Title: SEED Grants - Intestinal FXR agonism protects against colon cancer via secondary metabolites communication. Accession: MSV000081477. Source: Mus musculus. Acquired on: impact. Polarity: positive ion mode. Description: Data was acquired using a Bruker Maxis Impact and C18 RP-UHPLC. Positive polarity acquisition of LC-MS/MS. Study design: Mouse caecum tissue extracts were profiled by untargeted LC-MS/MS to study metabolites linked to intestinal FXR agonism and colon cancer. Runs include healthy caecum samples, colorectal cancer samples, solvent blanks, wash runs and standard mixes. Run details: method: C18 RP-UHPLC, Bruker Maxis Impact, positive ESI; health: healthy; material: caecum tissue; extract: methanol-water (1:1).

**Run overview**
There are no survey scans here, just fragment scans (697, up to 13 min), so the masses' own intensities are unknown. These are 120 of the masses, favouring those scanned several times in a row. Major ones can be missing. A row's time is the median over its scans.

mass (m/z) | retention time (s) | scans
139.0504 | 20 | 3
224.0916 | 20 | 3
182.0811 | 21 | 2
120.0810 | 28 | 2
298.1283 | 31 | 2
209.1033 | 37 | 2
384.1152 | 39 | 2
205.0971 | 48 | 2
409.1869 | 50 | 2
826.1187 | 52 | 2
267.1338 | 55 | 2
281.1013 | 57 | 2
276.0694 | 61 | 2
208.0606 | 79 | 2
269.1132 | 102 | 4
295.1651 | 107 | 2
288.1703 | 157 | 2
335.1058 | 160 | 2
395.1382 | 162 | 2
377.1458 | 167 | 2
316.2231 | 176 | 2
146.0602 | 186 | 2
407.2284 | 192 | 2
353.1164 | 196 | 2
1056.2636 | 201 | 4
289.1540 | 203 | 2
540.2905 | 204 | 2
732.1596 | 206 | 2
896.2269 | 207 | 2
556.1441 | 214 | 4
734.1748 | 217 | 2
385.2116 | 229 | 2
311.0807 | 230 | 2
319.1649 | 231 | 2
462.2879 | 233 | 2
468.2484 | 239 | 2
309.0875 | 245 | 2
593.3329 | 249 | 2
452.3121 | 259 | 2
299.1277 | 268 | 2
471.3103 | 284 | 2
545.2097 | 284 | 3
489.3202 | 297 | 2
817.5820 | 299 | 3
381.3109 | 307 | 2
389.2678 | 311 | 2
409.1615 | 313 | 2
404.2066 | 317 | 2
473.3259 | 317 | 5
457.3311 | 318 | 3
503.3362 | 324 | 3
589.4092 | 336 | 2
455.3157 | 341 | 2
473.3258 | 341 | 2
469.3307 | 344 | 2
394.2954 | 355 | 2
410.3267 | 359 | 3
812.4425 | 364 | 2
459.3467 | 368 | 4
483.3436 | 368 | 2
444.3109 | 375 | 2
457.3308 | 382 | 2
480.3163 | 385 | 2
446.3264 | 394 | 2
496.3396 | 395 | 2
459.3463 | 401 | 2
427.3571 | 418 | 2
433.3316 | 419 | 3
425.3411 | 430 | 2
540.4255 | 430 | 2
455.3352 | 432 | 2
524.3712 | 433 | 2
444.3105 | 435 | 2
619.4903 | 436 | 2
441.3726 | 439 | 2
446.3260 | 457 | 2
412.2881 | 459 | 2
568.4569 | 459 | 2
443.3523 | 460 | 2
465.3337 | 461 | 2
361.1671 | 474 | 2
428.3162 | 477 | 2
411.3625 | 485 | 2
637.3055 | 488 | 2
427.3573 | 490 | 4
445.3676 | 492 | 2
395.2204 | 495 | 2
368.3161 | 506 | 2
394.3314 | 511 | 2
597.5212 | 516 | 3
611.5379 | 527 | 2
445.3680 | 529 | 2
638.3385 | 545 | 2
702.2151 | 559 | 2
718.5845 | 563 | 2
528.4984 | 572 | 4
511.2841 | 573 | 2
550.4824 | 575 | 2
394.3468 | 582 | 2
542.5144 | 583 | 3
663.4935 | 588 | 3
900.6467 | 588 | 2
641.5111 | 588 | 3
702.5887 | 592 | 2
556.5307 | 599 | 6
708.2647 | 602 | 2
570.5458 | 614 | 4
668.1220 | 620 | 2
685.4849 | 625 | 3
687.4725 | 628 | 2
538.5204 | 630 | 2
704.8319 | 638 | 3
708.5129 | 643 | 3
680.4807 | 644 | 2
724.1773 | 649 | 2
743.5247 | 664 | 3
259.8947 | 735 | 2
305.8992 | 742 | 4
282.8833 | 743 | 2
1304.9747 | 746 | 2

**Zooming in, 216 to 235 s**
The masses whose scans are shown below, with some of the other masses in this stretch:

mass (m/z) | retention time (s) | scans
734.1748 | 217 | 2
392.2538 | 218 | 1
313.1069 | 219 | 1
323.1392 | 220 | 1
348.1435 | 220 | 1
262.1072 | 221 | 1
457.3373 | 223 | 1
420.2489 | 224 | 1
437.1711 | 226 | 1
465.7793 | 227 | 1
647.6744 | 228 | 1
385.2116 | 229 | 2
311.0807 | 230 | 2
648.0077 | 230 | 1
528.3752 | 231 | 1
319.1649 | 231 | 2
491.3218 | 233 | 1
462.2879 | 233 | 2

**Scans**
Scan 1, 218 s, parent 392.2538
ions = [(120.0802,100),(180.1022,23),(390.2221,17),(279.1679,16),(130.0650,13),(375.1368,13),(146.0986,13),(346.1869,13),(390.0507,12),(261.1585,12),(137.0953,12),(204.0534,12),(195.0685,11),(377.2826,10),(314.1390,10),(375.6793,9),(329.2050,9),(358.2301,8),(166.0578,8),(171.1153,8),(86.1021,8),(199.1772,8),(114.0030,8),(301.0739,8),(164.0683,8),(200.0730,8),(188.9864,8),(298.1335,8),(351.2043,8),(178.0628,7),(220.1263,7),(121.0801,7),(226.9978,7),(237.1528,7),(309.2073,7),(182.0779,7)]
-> Tentative composition C21H34N3O4+. This scan alone may not settle the call. Confidence 0.84.
Candidates for C21H33N3O4 [M+H]+, with the chance of each: Ile-Phe-Leu, CCC(C)C(N)C(=O)NC(Cc1ccccc1)C(=O)NC(CC(C)C)C(=O)O, p=0.05; Ile-Phe-Ile, CCC(C)C(N)C(=O)NC(Cc1ccccc1)C(=O)NC(C(=O)O)C(C)CC, p=0.04; Leu-Leu-Phe, CC(C)CC(N)C(=O)NC(CC(C)C)C(=O)NC(Cc1ccccc1)C(=O)O, p=0.04; Leu-Phe-Leu, CC(C)CC(N)C(=O)NC(Cc1ccccc1)C(=O)NC(CC(C)C)C(=O)O, p=0.04; Leu-Ile-Phe, CCC(C)C(NC(=O)C(N)CC(C)C)C(=O)NC(Cc1ccccc1)C(=O)O, p=0.03; none of these, p=0.80

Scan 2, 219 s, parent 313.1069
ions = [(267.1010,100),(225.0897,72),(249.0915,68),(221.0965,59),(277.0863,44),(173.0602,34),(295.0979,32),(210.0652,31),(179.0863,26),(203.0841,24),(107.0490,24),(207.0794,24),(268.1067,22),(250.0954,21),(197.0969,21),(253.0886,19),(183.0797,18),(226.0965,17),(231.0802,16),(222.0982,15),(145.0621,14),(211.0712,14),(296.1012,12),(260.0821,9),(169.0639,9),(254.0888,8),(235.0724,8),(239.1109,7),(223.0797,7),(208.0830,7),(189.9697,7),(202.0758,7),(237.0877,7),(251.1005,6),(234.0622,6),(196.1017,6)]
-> Ion C18H17O5+, likely [M+H]+ of C18H16O5; structure open. Confidence 0.89.

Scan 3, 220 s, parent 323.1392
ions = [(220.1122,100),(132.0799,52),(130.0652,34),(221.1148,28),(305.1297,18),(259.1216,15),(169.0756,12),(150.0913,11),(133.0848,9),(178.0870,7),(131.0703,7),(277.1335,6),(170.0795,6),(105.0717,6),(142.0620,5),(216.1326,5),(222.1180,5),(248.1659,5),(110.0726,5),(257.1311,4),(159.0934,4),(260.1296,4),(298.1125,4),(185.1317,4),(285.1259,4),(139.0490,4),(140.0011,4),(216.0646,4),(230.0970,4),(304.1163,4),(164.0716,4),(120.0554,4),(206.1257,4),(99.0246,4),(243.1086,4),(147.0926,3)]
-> Ion C19H19N2O3+, likely [M+H]+ of C19H18N2O3; structure open. Confidence 0.92.
Candidates for C19H18N2O3 [M+H]+, with the chance of each: O=C(CNC(Cc1ccccc1)C(=O)O)c1c[nH]c2ccccc12 (in silico), p=0.16; none of these, p=0.84

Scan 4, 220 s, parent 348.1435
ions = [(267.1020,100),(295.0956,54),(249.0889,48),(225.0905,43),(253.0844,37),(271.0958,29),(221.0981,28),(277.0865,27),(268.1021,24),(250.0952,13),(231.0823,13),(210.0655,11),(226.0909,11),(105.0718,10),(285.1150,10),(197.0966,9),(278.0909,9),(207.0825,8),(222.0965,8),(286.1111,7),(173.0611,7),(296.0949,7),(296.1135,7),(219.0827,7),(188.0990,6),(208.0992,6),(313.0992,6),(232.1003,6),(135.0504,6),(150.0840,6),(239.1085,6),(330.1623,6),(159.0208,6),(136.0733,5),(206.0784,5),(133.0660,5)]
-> Composition C18H22NO6+; not identified further. This scan alone may not settle the call. Confidence 0.90.

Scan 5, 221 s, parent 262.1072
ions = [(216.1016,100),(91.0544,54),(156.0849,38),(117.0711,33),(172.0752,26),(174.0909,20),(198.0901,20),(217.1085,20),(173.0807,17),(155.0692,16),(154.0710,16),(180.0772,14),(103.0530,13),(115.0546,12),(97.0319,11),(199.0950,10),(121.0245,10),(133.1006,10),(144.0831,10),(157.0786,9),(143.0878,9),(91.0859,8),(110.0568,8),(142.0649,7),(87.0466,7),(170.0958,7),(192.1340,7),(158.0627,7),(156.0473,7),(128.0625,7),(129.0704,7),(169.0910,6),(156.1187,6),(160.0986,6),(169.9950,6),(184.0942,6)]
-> Composition C14H16NO4+; not identified further. This scan alone may not settle the call. Confidence 0.91.

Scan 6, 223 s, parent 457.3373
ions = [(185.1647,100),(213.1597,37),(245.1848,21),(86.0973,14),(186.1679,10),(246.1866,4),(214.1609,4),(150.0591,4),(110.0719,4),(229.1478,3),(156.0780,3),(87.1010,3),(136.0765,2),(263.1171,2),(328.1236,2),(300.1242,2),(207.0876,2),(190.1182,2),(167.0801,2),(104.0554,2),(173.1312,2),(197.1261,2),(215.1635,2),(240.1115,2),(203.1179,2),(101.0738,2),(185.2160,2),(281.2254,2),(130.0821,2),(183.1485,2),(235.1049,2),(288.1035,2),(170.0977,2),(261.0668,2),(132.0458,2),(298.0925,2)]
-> Tentative composition C23H45N4O5+. This scan alone may not settle the call. Confidence 0.71.

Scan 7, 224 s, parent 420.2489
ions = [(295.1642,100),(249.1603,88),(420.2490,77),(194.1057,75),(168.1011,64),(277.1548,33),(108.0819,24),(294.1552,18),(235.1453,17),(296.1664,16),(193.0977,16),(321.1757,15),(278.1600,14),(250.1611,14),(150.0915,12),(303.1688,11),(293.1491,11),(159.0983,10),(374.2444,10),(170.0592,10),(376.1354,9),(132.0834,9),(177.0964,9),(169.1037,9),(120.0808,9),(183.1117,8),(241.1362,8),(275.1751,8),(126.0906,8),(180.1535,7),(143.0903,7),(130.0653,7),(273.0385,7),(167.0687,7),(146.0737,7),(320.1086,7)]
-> Fragments: 277.1548 C15H21N2O3+, 249.1603 C14H21N2O2+, 193.0977 C10H13N2O2+, 168.1011 C9H14NO2+. Tentative composition C22H34N3O5+. Confidence 0.75.

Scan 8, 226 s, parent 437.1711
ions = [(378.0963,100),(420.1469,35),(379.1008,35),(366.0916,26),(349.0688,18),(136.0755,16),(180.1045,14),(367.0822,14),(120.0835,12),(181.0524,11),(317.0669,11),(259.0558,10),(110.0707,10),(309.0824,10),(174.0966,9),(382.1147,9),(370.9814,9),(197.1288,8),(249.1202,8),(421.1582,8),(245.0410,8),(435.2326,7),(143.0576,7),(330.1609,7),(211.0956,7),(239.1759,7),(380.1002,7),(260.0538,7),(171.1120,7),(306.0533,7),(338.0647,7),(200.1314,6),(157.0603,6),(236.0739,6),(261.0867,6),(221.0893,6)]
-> By mass alone: 157.0603 C6H9N2O3+, 136.0755 C8H10NO+.

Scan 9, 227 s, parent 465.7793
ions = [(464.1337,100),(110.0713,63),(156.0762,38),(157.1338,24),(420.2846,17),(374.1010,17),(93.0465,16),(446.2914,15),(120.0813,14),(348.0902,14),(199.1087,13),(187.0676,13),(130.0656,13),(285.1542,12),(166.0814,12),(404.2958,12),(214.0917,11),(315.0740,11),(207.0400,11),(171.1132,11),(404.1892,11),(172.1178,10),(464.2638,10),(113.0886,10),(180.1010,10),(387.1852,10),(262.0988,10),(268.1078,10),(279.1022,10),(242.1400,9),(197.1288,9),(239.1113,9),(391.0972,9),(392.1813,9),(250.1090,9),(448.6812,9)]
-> By mass alone: 171.1132 C8H15N2O2+, 157.1338 C8H17N2O+, 130.0656 C9H8N+, 120.0813 C8H10N+, 110.0713 C5H8N3+.

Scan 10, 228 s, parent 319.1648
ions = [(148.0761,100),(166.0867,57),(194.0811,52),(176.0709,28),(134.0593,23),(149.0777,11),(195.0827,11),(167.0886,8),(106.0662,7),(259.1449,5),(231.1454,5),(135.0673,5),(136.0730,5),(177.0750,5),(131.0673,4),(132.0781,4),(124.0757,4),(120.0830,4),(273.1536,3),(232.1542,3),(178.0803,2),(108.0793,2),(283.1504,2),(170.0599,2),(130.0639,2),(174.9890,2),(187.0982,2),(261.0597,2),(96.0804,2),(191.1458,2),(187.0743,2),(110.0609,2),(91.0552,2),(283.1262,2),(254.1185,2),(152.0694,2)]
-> Fragment formulas: 194.0811 C10H12NO3+, 166.0867 C9H12NO2+, 148.0761 C9H10NO+. Ion C17H23N2O4+, likely [M+H]+ of C17H22N2O4; structure open. Confidence 0.87.

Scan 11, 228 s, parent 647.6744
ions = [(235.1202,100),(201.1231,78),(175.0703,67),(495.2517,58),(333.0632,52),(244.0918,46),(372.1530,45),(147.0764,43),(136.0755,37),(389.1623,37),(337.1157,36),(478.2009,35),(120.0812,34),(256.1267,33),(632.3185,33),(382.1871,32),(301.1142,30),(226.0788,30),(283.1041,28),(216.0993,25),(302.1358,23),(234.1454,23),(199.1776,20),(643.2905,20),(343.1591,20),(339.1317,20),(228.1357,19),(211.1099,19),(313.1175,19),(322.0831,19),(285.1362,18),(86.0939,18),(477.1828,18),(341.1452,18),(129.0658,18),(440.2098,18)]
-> By mass alone: 147.0764 C5H11N2O3+, 136.0755 C8H10NO+, 129.0658 C5H9N2O2+, 120.0812 C8H10N+.

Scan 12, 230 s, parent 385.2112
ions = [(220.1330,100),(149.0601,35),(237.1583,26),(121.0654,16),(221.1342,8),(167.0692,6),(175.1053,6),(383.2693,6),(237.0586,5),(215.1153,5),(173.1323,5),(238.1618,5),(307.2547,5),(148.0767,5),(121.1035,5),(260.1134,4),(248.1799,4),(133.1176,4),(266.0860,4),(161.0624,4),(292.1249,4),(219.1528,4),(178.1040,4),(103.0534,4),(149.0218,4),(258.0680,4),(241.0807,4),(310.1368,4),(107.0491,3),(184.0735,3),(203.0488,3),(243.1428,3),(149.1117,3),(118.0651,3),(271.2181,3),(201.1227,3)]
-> Composition C22H29N2O4+; not identified further. This scan alone may not settle the call. Confidence 0.92.

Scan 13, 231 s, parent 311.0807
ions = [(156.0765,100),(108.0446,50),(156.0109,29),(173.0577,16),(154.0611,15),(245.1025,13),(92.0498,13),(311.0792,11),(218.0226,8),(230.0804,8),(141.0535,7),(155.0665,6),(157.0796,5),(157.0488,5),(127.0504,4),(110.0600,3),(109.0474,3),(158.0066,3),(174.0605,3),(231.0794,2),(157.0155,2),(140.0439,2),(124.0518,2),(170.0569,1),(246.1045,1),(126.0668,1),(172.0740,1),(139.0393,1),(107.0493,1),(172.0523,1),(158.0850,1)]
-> [M+H]+ of C12H14N4O4S, probably Sulfadimethoxine, COc1cc(NS(=O)(=O)c2ccc(N)cc2)nc(OC)n1. Confidence 0.78. Likely class: Benzene and substituted derivatives.
Candidates for C12H14N4O4S [M+H]+, with the chance of each: Sulfadimethoxine, COc1cc(NS(=O)(=O)c2ccc(N)cc2)nc(OC)n1, p=0.78; sulphamoprine, COc1cc(OC)nc(NS(=O)(=O)c2ccc(N)cc2)n1, p=0.09; Sulfadoxine, COc1ncnc(NS(=O)(=O)c2ccc(N)cc2)c1OC, p=0.05; none of these, p=0.08

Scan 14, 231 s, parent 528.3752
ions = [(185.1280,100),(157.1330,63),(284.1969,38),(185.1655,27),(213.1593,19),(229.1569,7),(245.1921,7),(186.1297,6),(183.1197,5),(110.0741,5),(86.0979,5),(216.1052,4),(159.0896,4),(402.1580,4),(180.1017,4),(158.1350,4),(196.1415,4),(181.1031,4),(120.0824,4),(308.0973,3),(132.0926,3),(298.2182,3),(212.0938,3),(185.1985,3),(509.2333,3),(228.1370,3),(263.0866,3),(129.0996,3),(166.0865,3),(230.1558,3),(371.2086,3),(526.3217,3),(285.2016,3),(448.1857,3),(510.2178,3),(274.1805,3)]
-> Ion C26H50N5O6+, likely [M+H]+ of C26H49N5O6; structure open. Confidence 0.96.

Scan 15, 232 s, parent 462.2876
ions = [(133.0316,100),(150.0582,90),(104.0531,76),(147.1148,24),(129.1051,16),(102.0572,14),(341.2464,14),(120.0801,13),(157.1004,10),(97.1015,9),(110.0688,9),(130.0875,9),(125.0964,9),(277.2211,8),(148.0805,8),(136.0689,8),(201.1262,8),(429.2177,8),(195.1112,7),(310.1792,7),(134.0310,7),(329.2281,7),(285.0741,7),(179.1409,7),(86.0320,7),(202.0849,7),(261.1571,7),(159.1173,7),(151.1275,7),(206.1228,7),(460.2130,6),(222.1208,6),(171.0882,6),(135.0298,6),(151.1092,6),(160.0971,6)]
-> Tentative composition C23H44NO6S+. This scan alone may not settle the call. Confidence 0.78.

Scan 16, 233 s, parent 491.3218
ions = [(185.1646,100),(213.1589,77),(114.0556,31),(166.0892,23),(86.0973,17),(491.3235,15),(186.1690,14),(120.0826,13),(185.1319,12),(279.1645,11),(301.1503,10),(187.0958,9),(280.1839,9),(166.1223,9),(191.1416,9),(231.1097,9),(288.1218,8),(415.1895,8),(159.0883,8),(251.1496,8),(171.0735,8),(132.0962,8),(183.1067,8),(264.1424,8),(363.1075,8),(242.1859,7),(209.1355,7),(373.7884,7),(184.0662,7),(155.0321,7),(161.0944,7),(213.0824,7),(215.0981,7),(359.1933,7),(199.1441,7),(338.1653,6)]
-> By mass alone: 166.1223 C10H16NO+, 114.0556 C5H8NO2+.

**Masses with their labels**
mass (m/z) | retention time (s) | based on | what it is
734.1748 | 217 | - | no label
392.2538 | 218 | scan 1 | tentatively C21H34N3O4+
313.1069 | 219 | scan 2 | probably C18H16O5 [M+H]+
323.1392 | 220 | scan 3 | probably C19H18N2O3 [M+H]+
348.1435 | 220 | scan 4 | probably C18H22NO6+
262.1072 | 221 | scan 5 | probably C14H16NO4+
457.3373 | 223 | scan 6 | tentatively C23H45N4O5+
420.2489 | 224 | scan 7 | tentatively C22H34N3O5+
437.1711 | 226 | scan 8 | no label
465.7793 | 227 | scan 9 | no label
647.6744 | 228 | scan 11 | no label
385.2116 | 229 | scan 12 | probably C22H29N2O4+
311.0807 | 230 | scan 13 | likely Sulfadimethoxine, C12H14N4O4S [M+H]+, often an added standard
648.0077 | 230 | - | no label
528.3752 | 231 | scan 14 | probably C26H49N5O6 [M+H]+
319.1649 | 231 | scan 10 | probably C17H22N2O4 [M+H]+
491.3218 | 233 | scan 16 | no label
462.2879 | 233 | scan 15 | tentatively C23H44NO6S+